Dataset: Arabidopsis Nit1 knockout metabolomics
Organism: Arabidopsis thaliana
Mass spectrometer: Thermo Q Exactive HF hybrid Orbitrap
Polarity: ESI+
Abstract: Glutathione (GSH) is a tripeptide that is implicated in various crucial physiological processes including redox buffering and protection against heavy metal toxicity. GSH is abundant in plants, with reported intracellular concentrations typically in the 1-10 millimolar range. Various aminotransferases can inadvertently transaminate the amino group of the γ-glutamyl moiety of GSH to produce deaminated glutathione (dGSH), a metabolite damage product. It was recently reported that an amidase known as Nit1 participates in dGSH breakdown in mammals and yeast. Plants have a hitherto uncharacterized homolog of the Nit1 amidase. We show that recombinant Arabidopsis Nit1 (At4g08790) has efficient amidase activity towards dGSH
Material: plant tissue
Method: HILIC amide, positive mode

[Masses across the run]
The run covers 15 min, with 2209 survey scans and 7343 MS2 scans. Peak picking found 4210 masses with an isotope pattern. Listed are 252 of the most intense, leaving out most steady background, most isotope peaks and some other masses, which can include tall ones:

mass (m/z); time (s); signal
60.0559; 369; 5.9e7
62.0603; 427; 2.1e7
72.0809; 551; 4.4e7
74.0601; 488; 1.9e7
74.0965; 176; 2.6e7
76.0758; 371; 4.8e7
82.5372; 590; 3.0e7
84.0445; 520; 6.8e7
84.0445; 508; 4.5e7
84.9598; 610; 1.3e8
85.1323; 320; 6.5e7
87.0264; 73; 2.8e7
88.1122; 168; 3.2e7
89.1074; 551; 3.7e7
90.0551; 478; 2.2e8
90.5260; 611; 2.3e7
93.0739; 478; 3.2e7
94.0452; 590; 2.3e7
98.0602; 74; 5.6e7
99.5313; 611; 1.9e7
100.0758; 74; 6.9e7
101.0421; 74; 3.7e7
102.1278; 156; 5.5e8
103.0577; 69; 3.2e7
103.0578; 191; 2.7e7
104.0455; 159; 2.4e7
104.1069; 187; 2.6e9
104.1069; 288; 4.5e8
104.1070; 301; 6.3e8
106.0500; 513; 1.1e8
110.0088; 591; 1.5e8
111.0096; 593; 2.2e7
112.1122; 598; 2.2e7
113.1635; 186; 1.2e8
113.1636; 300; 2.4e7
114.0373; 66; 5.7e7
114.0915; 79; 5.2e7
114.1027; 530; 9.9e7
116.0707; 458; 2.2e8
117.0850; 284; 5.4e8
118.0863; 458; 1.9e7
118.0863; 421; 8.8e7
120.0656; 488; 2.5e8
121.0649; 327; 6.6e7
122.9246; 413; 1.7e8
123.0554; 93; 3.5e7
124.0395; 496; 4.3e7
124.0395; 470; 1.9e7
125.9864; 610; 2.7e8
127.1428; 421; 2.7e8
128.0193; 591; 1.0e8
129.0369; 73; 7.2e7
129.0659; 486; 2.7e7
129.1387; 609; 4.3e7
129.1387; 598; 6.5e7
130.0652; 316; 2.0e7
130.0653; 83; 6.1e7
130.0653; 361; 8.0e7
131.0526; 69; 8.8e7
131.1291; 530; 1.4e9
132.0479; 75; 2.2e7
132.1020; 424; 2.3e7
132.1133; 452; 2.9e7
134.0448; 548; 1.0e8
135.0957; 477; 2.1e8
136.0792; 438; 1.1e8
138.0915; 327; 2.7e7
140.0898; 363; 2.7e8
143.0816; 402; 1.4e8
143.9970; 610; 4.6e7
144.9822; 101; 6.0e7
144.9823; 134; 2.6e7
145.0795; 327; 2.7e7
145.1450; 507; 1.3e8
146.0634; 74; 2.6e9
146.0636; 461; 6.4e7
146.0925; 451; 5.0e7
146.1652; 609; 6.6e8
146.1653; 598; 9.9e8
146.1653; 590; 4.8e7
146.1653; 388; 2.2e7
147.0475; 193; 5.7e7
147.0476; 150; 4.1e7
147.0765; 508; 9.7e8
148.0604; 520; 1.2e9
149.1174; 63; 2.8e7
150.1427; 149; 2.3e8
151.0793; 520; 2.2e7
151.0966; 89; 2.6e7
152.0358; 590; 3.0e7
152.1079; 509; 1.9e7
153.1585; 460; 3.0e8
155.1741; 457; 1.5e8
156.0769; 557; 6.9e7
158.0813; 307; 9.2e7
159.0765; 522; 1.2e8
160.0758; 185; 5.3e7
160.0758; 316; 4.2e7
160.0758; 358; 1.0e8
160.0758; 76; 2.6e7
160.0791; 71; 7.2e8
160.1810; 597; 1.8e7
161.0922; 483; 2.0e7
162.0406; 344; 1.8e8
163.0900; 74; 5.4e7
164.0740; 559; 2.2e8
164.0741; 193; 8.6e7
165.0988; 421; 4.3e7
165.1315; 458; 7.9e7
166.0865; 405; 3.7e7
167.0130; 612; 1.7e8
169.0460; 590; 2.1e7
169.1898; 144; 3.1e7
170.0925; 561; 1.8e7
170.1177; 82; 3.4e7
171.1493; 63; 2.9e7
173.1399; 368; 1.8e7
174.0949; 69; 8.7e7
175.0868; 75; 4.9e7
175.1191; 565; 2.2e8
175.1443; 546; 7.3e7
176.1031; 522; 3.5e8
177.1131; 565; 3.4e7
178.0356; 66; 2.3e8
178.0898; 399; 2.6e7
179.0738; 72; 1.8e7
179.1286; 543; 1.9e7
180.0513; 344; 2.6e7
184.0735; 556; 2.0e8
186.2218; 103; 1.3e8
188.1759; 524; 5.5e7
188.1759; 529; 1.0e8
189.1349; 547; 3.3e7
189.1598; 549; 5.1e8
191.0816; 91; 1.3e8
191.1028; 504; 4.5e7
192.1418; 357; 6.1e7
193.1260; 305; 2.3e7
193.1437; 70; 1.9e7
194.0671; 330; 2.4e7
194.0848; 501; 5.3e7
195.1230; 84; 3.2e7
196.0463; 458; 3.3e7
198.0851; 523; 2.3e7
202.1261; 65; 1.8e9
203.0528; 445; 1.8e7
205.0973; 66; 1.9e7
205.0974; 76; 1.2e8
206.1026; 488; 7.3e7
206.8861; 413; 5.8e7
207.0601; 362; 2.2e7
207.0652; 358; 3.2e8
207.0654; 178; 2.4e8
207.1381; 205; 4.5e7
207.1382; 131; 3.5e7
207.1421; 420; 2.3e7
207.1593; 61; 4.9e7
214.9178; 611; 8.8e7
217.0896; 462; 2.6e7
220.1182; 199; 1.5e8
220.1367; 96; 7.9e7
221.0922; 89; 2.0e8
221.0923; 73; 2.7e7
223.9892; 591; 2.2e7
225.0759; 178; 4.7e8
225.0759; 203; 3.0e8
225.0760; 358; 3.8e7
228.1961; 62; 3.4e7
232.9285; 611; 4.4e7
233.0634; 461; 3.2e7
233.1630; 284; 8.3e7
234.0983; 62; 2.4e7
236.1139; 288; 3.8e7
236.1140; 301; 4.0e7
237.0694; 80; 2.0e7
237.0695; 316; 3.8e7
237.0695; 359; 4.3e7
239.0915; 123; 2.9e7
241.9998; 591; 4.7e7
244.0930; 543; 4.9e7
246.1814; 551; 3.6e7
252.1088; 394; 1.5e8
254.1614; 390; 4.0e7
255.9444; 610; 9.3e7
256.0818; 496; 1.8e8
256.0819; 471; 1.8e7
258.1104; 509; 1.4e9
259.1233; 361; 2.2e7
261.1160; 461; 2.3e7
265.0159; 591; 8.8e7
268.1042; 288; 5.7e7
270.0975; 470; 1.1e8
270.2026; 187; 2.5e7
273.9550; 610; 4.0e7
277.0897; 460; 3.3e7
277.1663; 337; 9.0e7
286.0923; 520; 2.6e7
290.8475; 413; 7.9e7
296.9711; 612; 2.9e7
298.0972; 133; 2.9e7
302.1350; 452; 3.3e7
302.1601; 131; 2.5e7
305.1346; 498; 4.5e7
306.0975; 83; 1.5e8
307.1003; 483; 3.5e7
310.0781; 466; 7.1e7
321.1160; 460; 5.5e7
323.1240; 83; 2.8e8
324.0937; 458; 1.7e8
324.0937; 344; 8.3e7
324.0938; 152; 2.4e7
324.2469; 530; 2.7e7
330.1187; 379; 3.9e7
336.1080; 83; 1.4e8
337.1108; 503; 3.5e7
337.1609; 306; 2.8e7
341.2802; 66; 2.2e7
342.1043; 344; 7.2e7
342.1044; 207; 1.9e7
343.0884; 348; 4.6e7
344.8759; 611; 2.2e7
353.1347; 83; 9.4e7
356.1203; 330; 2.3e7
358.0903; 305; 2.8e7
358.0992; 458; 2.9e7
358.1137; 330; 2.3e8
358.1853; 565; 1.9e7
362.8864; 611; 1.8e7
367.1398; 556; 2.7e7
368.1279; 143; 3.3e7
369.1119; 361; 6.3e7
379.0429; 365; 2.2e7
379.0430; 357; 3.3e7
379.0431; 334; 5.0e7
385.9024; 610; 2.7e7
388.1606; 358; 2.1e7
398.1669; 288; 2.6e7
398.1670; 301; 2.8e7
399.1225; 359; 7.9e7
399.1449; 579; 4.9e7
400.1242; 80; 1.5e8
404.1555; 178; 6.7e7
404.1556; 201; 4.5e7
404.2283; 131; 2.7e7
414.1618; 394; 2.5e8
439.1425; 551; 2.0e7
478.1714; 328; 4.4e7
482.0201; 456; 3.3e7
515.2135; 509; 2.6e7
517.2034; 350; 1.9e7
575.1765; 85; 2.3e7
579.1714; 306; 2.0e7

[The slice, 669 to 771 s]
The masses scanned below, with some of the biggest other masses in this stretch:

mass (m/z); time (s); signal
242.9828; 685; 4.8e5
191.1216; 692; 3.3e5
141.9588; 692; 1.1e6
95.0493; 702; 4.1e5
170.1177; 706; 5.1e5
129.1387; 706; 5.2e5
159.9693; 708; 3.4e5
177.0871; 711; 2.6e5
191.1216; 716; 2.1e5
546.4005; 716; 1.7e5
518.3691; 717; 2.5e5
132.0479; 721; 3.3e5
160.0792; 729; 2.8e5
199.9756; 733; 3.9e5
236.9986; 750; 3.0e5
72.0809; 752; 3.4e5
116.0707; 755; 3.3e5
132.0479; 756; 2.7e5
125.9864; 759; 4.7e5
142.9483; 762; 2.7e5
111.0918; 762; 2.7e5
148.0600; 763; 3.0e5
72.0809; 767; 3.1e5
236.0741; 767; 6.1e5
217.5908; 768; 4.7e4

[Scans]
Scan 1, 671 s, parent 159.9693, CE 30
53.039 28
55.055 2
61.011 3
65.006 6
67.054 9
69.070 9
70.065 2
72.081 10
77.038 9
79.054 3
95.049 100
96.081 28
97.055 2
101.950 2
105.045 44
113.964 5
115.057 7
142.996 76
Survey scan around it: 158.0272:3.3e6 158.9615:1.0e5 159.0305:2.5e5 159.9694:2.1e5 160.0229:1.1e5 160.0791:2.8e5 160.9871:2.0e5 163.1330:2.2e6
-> Formula: undetermined. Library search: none. The spectrum may be mixed.

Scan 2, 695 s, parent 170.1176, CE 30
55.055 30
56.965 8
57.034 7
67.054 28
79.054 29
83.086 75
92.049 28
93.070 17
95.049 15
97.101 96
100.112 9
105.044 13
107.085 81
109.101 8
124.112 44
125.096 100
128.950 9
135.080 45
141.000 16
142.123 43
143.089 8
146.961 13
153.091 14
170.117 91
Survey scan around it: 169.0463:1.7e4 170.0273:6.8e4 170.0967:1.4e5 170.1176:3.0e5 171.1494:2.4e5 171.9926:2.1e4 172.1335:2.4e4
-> Ion formula C9H16NO2+; adduct and structure open.
Assigned peaks:
  55.055 C4H7+ (loss of C5H9NO2)
  57.034 C3H5O+ (loss of C6H11NO)
  67.054 C5H7+ (loss of C4H9NO2)
  79.054 C6H7+ (loss of C3H9NO2)
  83.086 C6H11+ (loss of C3H5NO2)
  92.049 C6H6N+
  93.070 C7H9+ (loss of C2H7NO2)
  95.049 C6H7O+ (loss of C3H9NO)
  97.101 C7H13+ (loss of C2H3NO2)
  100.112 C6H14N+ (loss of C3H2O2)
  107.085 C8H11+ (loss of CH5NO2)
  109.101 C8H13+ (loss of CH3NO2)
  124.112 C8H14N+ (loss of CH2O2)
  125.096 C8H13O+ (loss of CH3NO)
  135.080 C9H11O+ (loss of H2O + NH3)
  142.123 C8H16NO+ (loss of CO)
  153.091 C9H13O2+ (loss of NH3)
  170.117 C9H16NO2+ precursor
Candidates for C9H17NO3 [M+H-H2O]+, with the chance of each:
  9-amino-9-oxononanoic acid, NC(=O)CCCCCCCC(=O)O: 0.10
  not listed: 0.90

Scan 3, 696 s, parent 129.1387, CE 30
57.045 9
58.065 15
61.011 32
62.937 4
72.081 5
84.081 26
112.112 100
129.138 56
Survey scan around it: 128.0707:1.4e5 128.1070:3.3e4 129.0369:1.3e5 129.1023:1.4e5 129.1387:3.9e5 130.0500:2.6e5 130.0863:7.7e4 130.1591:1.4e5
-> Likely formula C7H16N2 ([M+H]+, ion C7H17N2+).
Assigned peaks:
  57.045 C2H5N2+ (loss of C5H12)
  58.065 C3H8N+ (loss of C4H9N)
  72.081 C4H10N+ (loss of C3H7N)
  84.081 C5H10N+ (loss of C2H7N)
  112.112 C7H14N+ (loss of NH3)
  129.138 C7H17N2+ precursor
Candidates for C7H16N2 [M+H]+, with the chance of each:
  3-pyrrolidin-1-ylpropan-1-amine, NCCCN1CCCC1: 0.23
  not listed: 0.77

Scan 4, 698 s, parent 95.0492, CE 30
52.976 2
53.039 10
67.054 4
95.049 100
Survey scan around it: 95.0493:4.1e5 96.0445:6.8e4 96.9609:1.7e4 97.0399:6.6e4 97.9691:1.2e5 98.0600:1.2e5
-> Ion formula C6H7O+; adduct and structure open. May be an in-source fragment.
Assigned peaks:
  53.039 C4H5+ (loss of C2H2O)
  67.054 C5H7+ (loss of CO)
  95.049 C6H7O+ precursor

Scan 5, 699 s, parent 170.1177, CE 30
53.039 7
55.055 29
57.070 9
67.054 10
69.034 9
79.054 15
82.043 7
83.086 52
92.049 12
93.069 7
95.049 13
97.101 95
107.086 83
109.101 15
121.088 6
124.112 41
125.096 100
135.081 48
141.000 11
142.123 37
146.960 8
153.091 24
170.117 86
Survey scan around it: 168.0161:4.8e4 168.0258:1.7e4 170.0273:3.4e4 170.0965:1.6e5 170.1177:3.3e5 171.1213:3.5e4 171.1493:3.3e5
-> Ion formula C9H16NO2+; adduct and structure open.
Assigned peaks:
  53.039 C4H5+ (loss of C5H11NO2)
  55.055 C4H7+ (loss of C5H9NO2)
  57.070 C4H9+ (loss of C5H7NO2)
  67.054 C5H7+ (loss of C4H9NO2)
  69.034 C4H5O+ (loss of C5H11NO)
  79.054 C6H7+ (loss of C3H9NO2)
  83.086 C6H11+ (loss of C3H5NO2)
  92.049 C6H6N+
  93.069 C7H9+ (loss of C2H7NO2)
  95.049 C6H7O+ (loss of C3H9NO)
  97.101 C7H13+ (loss of C2H3NO2)
  107.086 C8H11+ (loss of CH5NO2)
  109.101 C8H13+ (loss of CH3NO2)
  124.112 C8H14N+ (loss of CH2O2)
  125.096 C8H13O+ (loss of CH3NO)
  135.081 C9H11O+ (loss of H2O + NH3)
  142.123 C8H16NO+ (loss of CO)
  153.091 C9H13O2+ (loss of NH3)
  170.117 C9H16NO2+ precursor
Candidates for C9H17NO3 [M+H-H2O]+, with the chance of each:
  9-amino-9-oxononanoic acid, NC(=O)CCCCCCCC(=O)O: 0.10
  not listed: 0.90

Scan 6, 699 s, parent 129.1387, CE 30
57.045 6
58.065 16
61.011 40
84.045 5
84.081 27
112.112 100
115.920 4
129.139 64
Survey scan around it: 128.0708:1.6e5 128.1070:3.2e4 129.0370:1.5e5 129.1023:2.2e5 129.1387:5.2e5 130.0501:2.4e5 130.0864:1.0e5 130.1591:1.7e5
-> Likely formula C7H16N2 ([M+H]+, ion C7H17N2+).
Assigned peaks:
  57.045 C2H5N2+ (loss of C5H12)
  58.065 C3H8N+ (loss of C4H9N)
  84.081 C5H10N+ (loss of C2H7N)
  112.112 C7H14N+ (loss of NH3)
  129.139 C7H17N2+ precursor
Candidates for C7H16N2 [M+H]+, with the chance of each:
  3-pyrrolidin-1-ylpropan-1-amine, NCCCN1CCCC1: 0.23
  not listed: 0.77

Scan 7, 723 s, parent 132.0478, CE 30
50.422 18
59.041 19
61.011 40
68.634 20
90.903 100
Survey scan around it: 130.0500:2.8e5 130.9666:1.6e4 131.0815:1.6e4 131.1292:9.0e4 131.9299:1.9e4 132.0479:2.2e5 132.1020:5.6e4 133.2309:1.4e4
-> Best ion formula, uncertain: C5H10NOS+. Some main peaks are unassigned, so the spectrum may be mixed.

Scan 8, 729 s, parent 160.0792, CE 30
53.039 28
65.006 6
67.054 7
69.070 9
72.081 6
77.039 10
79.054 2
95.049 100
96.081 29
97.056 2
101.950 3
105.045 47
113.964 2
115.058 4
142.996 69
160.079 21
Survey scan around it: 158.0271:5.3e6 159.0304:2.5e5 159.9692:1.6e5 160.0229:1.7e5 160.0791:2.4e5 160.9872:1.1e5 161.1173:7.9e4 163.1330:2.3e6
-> [M+H]+ of C7H13NOS; best candidate, uncertain: 6-methylsulfinylhexanenitrile, C[S+]([O-])CCCCCC#N. The spectrum may be mixed.
Assigned peaks:
  53.039 C4H5+ (loss of C3H9NOS)
  65.006 CH5OS+ (loss of C6H9N)
  67.054 C5H7+ (loss of C2H7NOS)
  69.070 C5H9+ (loss of C2H5NOS)
  72.081 C4H10N+ (loss of C3H4OS)
  77.039 C6H5+
  95.049 C6H7O+
  96.081 C6H10N+ (loss of CH4OS)
  115.058 C6H11S+ (loss of CH3NO)
  160.079 C7H14NOS+ precursor
Candidates for C7H13NOS [M+H]+, with the chance of each:
  6-methylsulfinylhexanenitrile, C[S+]([O-])CCCCCC#N: 0.51
  6-(methylthio)hexanenitrile oxide, CSCCCCCC#[N+][O-]: 0.07
  not listed: 0.42

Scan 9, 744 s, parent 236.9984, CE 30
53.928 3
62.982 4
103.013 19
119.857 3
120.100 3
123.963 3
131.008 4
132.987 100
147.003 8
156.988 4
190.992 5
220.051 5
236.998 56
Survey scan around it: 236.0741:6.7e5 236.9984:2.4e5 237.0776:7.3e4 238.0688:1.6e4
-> Likely inorganic or metal-containing ion. This scan alone may not settle the call.

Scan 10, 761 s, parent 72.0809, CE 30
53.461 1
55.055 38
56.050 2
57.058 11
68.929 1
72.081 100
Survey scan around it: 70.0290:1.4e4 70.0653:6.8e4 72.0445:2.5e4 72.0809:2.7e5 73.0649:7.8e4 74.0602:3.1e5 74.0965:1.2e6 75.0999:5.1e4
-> Best ion formula, uncertain: C4H10N+. May be an in-source fragment.
Assigned peaks:
  55.055 C4H7+ (loss of NH3)
  56.050 C3H6N+ (loss of CH4)
  72.081 C4H10N+ precursor

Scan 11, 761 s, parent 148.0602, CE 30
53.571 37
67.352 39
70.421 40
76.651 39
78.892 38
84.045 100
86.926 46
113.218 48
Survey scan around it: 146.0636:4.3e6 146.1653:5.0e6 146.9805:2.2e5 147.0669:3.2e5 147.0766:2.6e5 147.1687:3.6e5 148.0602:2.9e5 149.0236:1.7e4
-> Best ion formula, uncertain: C5H10NO4+. Some main peaks are unassigned, so the spectrum may be mixed.

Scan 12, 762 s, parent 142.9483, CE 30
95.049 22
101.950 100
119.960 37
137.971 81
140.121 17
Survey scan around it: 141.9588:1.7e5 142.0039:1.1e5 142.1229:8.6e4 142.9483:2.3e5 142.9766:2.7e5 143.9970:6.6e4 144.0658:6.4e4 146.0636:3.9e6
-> Likely inorganic or metal-containing ion. The spectrum may be mixed.

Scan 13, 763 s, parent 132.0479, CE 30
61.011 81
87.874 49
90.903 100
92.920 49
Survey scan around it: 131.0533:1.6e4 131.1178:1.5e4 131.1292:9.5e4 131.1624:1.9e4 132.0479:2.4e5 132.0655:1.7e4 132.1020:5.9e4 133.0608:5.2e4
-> Best ion formula, uncertain: C5H10NOS+. Some main peaks are unassigned, so the spectrum may be mixed.

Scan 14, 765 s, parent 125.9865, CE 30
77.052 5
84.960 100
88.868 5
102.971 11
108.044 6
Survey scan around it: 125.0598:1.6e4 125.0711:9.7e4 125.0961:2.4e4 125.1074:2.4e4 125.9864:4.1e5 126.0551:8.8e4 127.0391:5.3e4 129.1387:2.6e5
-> Likely inorganic or metal-containing ion.

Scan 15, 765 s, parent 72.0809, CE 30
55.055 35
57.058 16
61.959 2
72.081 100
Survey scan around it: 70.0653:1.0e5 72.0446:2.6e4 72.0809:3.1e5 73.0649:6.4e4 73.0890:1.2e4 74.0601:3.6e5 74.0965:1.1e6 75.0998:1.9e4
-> Ion formula C4H10N+; adduct and structure open. May be an in-source fragment.
Assigned peaks:
  55.055 C4H7+ (loss of NH3)
  72.081 C4H10N+ precursor

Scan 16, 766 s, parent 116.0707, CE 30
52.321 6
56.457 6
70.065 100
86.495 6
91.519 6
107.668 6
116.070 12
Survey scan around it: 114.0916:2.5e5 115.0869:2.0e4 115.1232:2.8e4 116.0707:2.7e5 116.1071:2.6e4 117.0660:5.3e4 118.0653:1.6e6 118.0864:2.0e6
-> Likely formula C5H9NO2 ([M+H]+, ion C5H10NO2+). This scan alone may not settle the call.
Assigned peaks:
  70.065 C4H8N+ (loss of CH2O2)
  116.070 C5H10NO2+ precursor
Candidates for C5H9NO2 [M+H]+, with the chance of each:
  Proline, O=C(O)C1CCCN1: 0.32
  not listed: 0.68

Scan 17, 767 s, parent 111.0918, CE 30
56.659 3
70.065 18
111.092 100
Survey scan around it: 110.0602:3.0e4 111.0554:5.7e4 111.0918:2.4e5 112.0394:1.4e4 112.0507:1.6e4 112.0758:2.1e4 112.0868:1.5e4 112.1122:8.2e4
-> Ion formula C6H11N2+; adduct and structure open. This scan alone may not settle the call.
Assigned peaks:
  70.065 C4H8N+ (loss of C2H3N)
  111.092 C6H11N2+ precursor

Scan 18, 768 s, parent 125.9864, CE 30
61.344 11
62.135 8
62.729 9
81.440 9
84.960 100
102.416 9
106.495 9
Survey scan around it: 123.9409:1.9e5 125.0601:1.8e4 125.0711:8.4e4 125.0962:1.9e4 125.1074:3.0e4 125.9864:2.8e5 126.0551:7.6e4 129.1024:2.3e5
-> Likely inorganic or metal-containing ion. This scan alone may not settle the call.

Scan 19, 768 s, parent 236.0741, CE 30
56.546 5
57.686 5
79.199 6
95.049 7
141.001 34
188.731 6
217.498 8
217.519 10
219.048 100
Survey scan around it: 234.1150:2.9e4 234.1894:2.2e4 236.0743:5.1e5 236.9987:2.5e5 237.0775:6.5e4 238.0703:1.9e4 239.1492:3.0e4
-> Diphenylsulfone, O=S(=O)(c1ccccc1)c1ccccc1; C12H10O2S, [M+NH4]+. No standard was run.
Assigned peaks:
  95.049 C6H7O+ (loss of C6H7NOS)
  141.001 C6H5O2S+ from *S(=O)(=O)c1ccccc1
  219.048 C12H11O2S+ (loss of NH3)
Candidates for C12H10O2S [M+NH4]+, with the chance of each:
  Diphenylsulfone, O=S(=O)(c1ccccc1)c1ccccc1: 0.95
  not listed: 0.05

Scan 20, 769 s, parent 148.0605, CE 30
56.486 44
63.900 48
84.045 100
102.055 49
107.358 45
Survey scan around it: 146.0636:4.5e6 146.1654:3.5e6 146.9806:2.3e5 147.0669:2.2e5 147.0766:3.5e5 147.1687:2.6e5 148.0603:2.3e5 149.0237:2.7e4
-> Tentatively glutamic acid, NC(CCC(=O)O)C(=O)O or a related isomer (C5H9NO4, [M+H]+).
Assigned peaks:
  84.045 C4H6NO+ (loss of CH2O2 + H2O)
  102.055 C4H8NO2+ (loss of CH2O2)
Candidates for C5H9NO4 [M+H]+, with the chance of each:
  glutamic acid, NC(CCC(=O)O)C(=O)O: 0.41
  threo-beta-Methylaspartic acid, CC(C(=O)O)C(N)C(=O)O: 0.11
  3-(Carboxymethylamino)propanoic acid, O=C(O)CCNCC(=O)O: 0.07
  not listed: 0.41

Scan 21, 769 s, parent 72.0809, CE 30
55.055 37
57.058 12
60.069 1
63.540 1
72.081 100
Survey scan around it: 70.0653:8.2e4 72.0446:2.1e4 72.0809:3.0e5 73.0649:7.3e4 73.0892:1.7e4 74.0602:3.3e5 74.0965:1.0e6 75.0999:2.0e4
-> Ion formula C4H10N+; adduct and structure open. May be an in-source fragment.
Assigned peaks:
  55.055 C4H7+ (loss of NH3)
  72.081 C4H10N+ precursor

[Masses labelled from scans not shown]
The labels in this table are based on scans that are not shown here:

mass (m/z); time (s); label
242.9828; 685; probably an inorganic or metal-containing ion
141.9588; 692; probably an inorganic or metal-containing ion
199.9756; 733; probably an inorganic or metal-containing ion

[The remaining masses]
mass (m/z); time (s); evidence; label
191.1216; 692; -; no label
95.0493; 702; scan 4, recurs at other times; C6H7O+ (perhaps background, or a peak's tail)
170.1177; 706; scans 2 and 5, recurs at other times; C9H16NO2+ (perhaps background, or a peak's tail)
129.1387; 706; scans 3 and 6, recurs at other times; probably C7H16N2 [M+H]+ (perhaps background, or a peak's tail)
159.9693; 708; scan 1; no label
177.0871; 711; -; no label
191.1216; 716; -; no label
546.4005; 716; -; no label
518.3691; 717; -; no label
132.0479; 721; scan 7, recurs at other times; tentatively C5H10NOS+ (the spectrum may be mixed) (perhaps background, or a peak's tail)
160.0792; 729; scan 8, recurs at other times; tentatively 6-methylsulfinylhexanenitrile, C7H13NOS [M+H]+ (the spectrum may be mixed) (perhaps background, or a peak's tail)
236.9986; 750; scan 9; probably an inorganic or metal-containing ion
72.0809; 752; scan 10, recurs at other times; tentatively C4H10N+ (perhaps background, or a peak's tail)
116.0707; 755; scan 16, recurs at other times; probably C5H9NO2 [M+H]+ (perhaps background, or a peak's tail)
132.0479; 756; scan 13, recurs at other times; tentatively C5H10NOS+ (the spectrum may be mixed) (perhaps background, or a peak's tail)
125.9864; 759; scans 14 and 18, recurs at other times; probably an inorganic or metal-containing ion (perhaps background, or a peak's tail)
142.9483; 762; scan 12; probably an inorganic or metal-containing ion
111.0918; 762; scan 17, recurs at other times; probably C6H11N2+ (perhaps background, or a peak's tail)
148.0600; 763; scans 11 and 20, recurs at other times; tentatively glutamic acid or an isomer, C5H9NO4 [M+H]+ (perhaps background, or a peak's tail)
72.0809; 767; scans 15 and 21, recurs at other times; C4H10N+ (perhaps background, or a peak's tail)
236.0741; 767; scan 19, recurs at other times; Diphenylsulfone, C12H10O2S [M+NH4]+, usually a lab contaminant (perhaps background, or a peak's tail)
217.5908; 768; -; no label